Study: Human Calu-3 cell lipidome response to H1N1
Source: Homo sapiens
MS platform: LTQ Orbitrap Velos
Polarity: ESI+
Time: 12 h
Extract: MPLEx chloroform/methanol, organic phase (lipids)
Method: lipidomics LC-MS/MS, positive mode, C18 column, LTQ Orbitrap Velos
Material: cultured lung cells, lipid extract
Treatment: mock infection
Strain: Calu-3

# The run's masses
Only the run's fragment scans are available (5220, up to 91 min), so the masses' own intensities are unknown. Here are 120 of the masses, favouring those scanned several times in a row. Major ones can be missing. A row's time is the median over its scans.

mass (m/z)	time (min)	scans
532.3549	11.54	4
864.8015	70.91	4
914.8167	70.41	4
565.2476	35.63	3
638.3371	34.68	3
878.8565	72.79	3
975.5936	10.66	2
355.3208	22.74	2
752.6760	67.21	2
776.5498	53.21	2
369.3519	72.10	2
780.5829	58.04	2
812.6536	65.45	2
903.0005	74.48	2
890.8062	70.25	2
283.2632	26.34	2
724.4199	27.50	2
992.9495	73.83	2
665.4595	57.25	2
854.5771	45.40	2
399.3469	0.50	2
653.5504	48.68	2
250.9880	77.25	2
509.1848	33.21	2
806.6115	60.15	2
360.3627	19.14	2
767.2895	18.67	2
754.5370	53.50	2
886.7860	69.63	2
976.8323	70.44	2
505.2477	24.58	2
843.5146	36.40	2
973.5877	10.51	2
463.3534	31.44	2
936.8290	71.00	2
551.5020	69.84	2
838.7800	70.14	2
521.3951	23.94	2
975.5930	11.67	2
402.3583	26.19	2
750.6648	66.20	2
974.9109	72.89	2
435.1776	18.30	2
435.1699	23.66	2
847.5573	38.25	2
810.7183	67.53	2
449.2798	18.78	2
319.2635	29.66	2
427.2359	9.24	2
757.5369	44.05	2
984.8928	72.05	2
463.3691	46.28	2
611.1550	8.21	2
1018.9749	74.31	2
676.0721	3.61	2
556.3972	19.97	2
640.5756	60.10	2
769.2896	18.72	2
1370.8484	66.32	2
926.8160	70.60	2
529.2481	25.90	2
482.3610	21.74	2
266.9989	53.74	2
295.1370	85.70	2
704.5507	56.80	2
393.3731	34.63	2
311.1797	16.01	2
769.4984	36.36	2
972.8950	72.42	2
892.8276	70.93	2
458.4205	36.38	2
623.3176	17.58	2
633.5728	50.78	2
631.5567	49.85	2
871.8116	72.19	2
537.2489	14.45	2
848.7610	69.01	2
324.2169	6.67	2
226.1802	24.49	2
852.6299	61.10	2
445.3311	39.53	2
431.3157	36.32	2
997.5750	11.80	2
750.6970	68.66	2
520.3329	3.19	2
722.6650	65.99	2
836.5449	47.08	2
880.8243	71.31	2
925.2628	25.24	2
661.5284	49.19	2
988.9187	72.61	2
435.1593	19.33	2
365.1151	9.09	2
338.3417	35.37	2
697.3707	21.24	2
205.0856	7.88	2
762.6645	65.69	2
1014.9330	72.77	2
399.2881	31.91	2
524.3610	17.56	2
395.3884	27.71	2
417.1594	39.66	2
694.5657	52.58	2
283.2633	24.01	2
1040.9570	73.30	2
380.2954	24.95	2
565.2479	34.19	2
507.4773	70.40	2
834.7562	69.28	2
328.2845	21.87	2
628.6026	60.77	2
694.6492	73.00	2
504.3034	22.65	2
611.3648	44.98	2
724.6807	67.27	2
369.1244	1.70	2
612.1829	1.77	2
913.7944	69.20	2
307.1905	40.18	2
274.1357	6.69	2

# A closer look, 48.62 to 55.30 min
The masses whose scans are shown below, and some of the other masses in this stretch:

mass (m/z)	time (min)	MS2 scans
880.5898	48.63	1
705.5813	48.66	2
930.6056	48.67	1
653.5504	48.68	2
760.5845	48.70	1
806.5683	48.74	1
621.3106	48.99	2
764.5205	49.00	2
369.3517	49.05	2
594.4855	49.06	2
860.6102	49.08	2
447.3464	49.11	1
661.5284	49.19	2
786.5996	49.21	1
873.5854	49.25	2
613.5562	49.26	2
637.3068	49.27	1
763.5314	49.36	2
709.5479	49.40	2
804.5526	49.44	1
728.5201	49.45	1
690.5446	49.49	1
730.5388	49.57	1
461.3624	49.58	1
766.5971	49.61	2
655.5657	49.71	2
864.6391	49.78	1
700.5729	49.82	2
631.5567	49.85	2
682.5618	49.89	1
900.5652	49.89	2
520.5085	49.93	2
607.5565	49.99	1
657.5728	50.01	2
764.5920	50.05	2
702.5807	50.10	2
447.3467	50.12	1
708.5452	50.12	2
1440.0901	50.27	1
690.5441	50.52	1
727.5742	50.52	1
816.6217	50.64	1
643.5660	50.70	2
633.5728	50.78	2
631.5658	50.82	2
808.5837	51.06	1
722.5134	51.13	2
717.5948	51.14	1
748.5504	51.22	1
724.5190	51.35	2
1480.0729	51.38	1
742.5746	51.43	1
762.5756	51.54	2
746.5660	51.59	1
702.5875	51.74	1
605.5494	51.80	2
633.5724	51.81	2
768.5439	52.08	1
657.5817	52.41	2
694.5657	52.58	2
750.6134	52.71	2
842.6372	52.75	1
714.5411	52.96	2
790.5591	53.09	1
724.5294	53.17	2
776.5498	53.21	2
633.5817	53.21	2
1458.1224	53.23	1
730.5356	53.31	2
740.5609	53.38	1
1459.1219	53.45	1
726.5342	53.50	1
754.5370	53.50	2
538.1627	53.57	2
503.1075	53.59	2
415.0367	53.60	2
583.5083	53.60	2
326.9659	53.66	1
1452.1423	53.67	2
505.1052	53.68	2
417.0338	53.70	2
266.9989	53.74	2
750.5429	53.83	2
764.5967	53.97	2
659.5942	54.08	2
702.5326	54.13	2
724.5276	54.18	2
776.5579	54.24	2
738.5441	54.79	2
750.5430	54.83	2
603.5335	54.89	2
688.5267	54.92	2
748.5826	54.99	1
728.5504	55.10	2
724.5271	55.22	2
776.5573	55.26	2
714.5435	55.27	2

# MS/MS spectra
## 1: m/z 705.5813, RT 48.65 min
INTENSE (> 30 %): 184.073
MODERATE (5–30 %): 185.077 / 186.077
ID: Tentatively the lipid PE-Cer 37:1;O2 (C39H79N2O6P, [M+H]+). What was isolated is the M+2 isotope of that ion. Estimated probability 0.51.

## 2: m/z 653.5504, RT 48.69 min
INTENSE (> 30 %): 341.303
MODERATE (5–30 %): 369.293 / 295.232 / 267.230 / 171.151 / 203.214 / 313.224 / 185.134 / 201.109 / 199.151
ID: Composition C43H73O4+; not identified further. Estimated probability 0.96. Likely class: Glycerolipids. This scan alone may not settle the call.
Peaks:
  341.303 C21H41O3+

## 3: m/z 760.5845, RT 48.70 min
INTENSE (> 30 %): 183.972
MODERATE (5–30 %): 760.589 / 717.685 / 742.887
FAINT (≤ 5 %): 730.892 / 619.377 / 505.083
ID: Tentative composition C42H83NO8P+. This scan alone may not settle the call. Much of the strong signal is not assigned to this ion.

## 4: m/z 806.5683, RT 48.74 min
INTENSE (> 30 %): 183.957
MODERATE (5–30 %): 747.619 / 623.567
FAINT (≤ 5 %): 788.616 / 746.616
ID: Tentative composition C46H81NO8P+.

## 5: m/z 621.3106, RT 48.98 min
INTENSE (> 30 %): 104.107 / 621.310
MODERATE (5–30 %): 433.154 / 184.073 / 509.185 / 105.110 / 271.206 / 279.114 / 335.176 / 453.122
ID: Ion C33H51O7P2+, likely [M+H]+ of C33H50O7P2; structure open.

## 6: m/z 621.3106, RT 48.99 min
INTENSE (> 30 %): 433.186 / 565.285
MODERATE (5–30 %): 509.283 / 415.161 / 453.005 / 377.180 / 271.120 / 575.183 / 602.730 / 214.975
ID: Tentative composition C33H51O7P2+. This scan alone may not settle the call.

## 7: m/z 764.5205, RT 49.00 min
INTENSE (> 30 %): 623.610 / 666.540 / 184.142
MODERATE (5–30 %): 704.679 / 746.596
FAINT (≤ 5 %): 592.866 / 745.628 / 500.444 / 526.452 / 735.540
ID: Tentative composition C41H76NNaO8P+.

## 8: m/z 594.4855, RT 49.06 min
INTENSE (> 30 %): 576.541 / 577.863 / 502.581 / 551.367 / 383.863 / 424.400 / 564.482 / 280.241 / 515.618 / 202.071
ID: Composition C32H69NO6P+; not identified further. This scan alone may not settle the call.

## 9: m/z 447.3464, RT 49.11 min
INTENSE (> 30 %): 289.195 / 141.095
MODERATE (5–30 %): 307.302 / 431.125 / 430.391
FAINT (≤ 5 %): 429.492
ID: Tentative composition C28H47O4+. This scan alone may not settle the call. Much of the strong signal is not assigned to this ion.

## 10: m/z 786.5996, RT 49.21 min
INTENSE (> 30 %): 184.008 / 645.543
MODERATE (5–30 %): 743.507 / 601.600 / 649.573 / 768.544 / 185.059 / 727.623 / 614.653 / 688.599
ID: Tentative composition C44H85NO8P+.

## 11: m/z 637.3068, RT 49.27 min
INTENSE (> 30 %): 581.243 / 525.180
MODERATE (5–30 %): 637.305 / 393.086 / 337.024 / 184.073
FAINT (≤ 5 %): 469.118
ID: [M+H]+ of C33H50O8P2; best candidate, uncertain: CC(C)(C)c1ccc(OP2(=O)OCC3(CO2)COP(=O)(Oc2ccc(C(C)(C)C)cc2C(C)(C)C)OC3)c(C(C)(C)C)c1. This scan alone may not settle the call. Estimated probability 0.52.
Candidates for C33H50O8P2 [M+H]+, with the chance of each:
  CC(C)(C)c1ccc(OP2(=O)OCC3(CO2)COP(=O)(Oc2ccc(C(C)(C)C)cc2C(C)(C)C)OC3)c(C(C)(C)C)c1 52%
  not listed 48%
Peaks:
  337.024 C11H15O8P2+
  393.086 C15H23O8P2+
  469.118 C21H27O8P2+ (C12H24 lost)
  525.180 C25H35O8P2+ (C8H16 lost)
  581.243 C29H43O8P2+ (C4H8 lost)
  637.305 C33H51O8P2+ (precursor)

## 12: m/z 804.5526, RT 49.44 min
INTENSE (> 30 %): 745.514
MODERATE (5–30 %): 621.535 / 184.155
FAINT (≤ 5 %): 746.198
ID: Tentative composition C44H80NNaO8P+. Estimated probability 0.55.

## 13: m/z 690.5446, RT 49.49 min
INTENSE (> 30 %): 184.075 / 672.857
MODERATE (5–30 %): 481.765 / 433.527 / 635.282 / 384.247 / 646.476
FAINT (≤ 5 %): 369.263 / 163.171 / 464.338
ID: Probably PC O-30:1, C38H76NO7P, as [M+H]+. Estimated probability 0.80.
Peaks:
  184.075 C12H10NO+

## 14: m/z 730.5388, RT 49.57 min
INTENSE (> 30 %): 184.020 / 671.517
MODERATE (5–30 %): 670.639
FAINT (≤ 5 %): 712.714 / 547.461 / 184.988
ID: Tentative composition C40H77NO8P+. This scan alone may not settle the call. Much of the strong signal is not assigned to this ion.

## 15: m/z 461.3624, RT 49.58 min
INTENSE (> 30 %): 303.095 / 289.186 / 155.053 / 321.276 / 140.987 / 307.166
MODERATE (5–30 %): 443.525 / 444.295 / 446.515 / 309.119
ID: Tentative composition C29H49O4+. This scan alone may not settle the call. Much of the strong signal is not assigned to this ion.

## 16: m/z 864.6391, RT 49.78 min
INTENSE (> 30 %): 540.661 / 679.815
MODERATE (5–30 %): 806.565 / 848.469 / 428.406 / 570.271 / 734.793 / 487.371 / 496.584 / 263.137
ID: Tentative composition C46H90NO13+. This scan alone may not settle the call.

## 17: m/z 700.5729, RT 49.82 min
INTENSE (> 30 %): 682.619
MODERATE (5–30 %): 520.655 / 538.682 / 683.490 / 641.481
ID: Composition C40H78NO8+; not identified further. This scan alone may not settle the call. Much of the strong signal is not assigned to this ion.

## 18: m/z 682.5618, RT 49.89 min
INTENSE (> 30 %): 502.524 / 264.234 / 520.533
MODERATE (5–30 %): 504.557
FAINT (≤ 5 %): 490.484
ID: Likely inorganic or metal-containing ion. Estimated probability 0.80.

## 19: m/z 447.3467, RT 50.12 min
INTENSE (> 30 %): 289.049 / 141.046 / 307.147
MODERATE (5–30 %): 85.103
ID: Tentative composition C28H47O4+. Much of the strong signal is not assigned to this ion.

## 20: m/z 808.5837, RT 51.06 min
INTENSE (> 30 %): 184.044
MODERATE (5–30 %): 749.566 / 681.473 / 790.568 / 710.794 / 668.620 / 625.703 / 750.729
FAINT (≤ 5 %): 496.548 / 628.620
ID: Tentative composition C46H83NO8P+. This scan alone may not settle the call.

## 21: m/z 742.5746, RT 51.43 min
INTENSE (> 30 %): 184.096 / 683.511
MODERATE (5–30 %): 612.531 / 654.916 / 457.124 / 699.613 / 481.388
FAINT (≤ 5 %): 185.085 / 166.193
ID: Tentative composition C42H81NO7P+. This scan alone may not settle the call.

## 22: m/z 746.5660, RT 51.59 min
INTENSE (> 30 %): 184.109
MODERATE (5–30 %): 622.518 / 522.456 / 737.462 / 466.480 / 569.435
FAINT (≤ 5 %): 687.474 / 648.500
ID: Tentatively the lipid PE 36:1 (C41H80NO8P, [M+H]+). This scan alone may not settle the call. Estimated probability 0.65.
Peaks:
  184.109 C6H19NO3P+
  569.435 C33H62O5P+ (C8H19NO3 lost)
  622.518 C34H73NO6P+ (C7H8O2 lost)

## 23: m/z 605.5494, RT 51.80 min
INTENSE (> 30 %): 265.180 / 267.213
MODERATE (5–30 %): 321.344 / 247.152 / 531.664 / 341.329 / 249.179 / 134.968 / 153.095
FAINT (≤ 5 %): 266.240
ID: Ion C39H73O4+, likely [M+H-H2O]+ of C39H74O5; structure open. Estimated probability 0.88. Likely class: Glycerolipids. This scan alone may not settle the call.
Peaks:
  265.180 C16H25O3+

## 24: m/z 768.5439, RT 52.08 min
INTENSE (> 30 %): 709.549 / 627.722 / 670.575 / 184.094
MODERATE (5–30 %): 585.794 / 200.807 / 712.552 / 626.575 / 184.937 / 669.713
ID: Composition C43H77NO8P+; not identified further. What was isolated is the M+2 isotope of that ion.

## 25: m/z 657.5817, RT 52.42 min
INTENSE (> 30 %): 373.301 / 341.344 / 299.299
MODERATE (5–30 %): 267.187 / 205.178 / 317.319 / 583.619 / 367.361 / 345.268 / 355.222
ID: Composition C43H77O4+; not identified further. This scan alone may not settle the call.

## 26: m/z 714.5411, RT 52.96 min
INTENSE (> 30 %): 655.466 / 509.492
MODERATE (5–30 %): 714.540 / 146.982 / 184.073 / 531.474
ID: Probably PC O-30:0, C38H78NO7P, as [M+Na]+. Estimated probability 0.89.
Peaks:
  146.982 C2H5NaO4P+
  509.492 C33H65O3+
  531.474 C33H64NaO3+ (C5H14NO4P lost)
  655.466 C35H69NaO7P+ (C3H9N lost)
  714.540 C38H78NNaO7P+ (precursor)

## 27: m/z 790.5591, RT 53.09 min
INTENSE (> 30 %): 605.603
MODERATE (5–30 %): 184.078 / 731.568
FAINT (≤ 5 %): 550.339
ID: Tentative composition C42H81NO10P+. Estimated probability 0.72. Likely class: Glycerophospholipids.

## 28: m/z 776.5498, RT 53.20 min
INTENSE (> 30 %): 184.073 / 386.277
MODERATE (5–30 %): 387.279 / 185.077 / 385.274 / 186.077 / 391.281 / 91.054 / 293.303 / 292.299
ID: Tentative composition C45H77NO7P+. What was isolated is the M+2 isotope of that ion. Estimated probability 0.56.

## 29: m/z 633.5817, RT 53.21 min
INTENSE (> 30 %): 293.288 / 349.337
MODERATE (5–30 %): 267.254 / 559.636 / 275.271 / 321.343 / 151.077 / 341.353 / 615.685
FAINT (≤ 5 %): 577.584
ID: Tentative composition C41H77O4+. This scan alone may not settle the call.

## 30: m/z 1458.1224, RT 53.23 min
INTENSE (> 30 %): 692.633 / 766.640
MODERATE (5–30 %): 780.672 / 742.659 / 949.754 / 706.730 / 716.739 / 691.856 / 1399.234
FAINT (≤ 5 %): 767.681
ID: Tentative composition C80H160N2NaO14P2+. This ion alone may not settle the call. Much of the strong signal is not assigned to this ion.

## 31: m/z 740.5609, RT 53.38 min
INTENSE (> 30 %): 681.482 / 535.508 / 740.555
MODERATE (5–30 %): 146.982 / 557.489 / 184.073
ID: Tentatively the lipid PC O-32:1 (C40H80NO7P, [M+Na]+). Estimated probability 0.55.
Peaks:
  146.982 C2H5NaO4P+
  557.489 C35H66NaO3+ (C5H14NO4P lost)
  681.482 C37H71NaO7P+ (C3H9N lost)
  740.555 C40H80NNaO7P+ (precursor)

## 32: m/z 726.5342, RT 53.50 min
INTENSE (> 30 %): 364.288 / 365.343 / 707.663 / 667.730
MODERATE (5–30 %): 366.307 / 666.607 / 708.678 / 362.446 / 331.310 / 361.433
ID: Tentative composition C41H75NO7P+. What was isolated is the M+2 isotope of that ion.

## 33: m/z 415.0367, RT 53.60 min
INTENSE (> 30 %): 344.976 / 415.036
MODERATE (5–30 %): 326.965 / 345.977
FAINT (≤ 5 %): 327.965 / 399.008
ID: Likely inorganic or metal-containing ion. Estimated probability 0.80.

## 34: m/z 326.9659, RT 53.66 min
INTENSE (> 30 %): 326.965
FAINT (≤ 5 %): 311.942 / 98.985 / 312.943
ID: Likely inorganic or metal-containing ion. This scan alone may not settle the call. Estimated probability 0.78.

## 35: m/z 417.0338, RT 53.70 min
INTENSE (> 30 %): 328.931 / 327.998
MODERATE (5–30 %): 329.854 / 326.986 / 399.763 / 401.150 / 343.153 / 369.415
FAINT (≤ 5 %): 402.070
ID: Likely inorganic or metal-containing ion. This scan alone may not settle the call. Estimated probability 0.78.

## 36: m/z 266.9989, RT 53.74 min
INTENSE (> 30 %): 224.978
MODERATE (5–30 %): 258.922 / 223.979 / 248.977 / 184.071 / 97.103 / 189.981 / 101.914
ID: Likely inorganic or metal-containing ion. Estimated probability 0.80.

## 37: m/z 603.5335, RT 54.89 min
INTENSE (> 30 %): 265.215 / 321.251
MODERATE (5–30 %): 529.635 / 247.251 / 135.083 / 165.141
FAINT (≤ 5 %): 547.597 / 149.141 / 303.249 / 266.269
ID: Ion C39H71O4+, likely [M+H-H2O]+ of C39H72O5; structure open. This scan alone may not settle the call. Estimated probability 0.90.
Peaks:
  265.215 C17H29O2+

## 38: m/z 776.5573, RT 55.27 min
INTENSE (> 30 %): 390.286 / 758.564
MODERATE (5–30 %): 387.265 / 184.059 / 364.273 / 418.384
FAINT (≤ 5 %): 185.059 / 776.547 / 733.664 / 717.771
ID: Composition C45H79NO7P+; not identified further. This scan alone may not settle the call.

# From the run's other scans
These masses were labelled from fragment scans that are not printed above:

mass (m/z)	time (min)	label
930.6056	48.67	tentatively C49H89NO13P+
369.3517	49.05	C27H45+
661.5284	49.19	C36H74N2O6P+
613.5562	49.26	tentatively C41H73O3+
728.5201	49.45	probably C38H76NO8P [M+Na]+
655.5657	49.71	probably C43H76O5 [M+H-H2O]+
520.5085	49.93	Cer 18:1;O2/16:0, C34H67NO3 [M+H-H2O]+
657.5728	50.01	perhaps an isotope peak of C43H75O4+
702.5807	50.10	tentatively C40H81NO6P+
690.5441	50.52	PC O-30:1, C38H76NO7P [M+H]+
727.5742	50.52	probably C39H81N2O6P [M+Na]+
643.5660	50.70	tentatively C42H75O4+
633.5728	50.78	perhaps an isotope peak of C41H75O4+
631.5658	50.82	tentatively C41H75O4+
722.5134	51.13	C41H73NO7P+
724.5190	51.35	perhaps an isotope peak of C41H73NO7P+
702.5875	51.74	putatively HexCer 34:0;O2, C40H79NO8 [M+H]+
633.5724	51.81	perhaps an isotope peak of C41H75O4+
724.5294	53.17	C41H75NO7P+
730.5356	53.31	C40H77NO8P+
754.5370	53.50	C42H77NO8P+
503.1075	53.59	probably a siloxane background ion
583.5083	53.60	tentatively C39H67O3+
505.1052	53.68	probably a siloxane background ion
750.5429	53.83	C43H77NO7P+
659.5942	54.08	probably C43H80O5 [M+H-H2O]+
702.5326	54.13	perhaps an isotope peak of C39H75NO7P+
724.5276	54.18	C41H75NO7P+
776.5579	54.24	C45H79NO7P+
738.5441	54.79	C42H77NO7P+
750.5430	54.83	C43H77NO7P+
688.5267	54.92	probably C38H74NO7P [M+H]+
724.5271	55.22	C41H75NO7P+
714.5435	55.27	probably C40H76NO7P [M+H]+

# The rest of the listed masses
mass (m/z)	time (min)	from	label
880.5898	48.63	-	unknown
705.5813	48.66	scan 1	perhaps an isotope peak of C39H80N2O6P+
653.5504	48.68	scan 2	probably C43H73O4+
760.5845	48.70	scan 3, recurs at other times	tentatively C42H83NO8P+ (the spectrum may be mixed) (perhaps background, or a peak's tail)
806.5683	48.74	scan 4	tentatively C46H81NO8P+
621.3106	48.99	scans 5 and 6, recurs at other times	probably C33H50O7P2 [M+H]+ (perhaps background, or a peak's tail)
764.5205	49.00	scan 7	tentatively C41H76NNaO8P+
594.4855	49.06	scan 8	probably C32H69NO6P+
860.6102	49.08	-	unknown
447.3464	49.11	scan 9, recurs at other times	tentatively C28H47O4+ (the spectrum may be mixed) (perhaps background, or a peak's tail)
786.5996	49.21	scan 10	tentatively C44H85NO8P+
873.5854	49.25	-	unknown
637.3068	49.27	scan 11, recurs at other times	tentatively CC(C)(C)c1ccc(OP2(=O)OCC3(CO2)COP(=O)(Oc2ccc(C(C)(C)C)cc2C(C)(C)C)OC3)c(C(C)(C)C)c1, C33H50O8P2 [M+H]+, usually a lab contaminant (perhaps background, or a peak's tail)
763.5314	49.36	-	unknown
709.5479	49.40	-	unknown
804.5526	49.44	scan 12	tentatively C44H80NNaO8P+
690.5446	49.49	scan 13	likely PC O-30:1, C38H76NO7P [M+H]+
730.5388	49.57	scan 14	tentatively C40H77NO8P+ (the spectrum may be mixed)
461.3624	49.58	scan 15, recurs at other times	tentatively C29H49O4+ (the spectrum may be mixed) (perhaps background, or a peak's tail)
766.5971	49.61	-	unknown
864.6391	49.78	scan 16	tentatively C46H90NO13+
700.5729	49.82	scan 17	probably C40H78NO8+ (the spectrum may be mixed)
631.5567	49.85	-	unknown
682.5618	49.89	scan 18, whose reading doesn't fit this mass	unknown
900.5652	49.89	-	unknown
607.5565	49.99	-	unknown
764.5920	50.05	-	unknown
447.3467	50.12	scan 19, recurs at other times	tentatively C28H47O4+ (the spectrum may be mixed) (perhaps background, or a peak's tail)
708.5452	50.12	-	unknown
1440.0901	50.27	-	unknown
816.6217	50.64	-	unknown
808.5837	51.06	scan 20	tentatively C46H83NO8P+
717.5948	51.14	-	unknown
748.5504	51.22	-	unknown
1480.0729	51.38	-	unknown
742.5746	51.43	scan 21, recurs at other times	tentatively C42H81NO7P+ (perhaps background, or a peak's tail)
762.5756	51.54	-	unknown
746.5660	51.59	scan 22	tentatively PE 36:1, C41H80NO8P [M+H]+
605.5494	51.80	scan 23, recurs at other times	probably C39H74O5 [M+H-H2O]+ (perhaps background, or a peak's tail)
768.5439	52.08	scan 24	perhaps an isotope peak of C43H77NO8P+
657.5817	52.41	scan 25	probably C43H77O4+
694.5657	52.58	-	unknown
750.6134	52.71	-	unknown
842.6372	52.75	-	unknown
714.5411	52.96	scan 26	likely PC O-30:0, C38H78NO7P [M+Na]+
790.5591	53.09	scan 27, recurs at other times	tentatively C42H81NO10P+ (perhaps background, or a peak's tail)
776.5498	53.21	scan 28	perhaps an isotope peak of C45H77NO7P+
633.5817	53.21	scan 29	tentatively C41H77O4+
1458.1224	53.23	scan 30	tentatively C80H160N2NaO14P2+ (the spectrum may be mixed)
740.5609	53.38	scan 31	tentatively PC O-32:1, C40H80NO7P [M+Na]+
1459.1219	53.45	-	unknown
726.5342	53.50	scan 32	perhaps an isotope peak of C41H75NO7P+
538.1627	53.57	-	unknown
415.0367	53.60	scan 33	probably an inorganic or metal-containing ion
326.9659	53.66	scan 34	probably an inorganic or metal-containing ion
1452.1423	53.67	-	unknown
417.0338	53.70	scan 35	probably an inorganic or metal-containing ion
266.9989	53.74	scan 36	probably an inorganic or metal-containing ion
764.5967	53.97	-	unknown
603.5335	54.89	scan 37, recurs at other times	probably C39H72O5 [M+H-H2O]+ (perhaps background, or a peak's tail)
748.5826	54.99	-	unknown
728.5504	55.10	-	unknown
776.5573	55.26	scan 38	probably C45H79NO7P+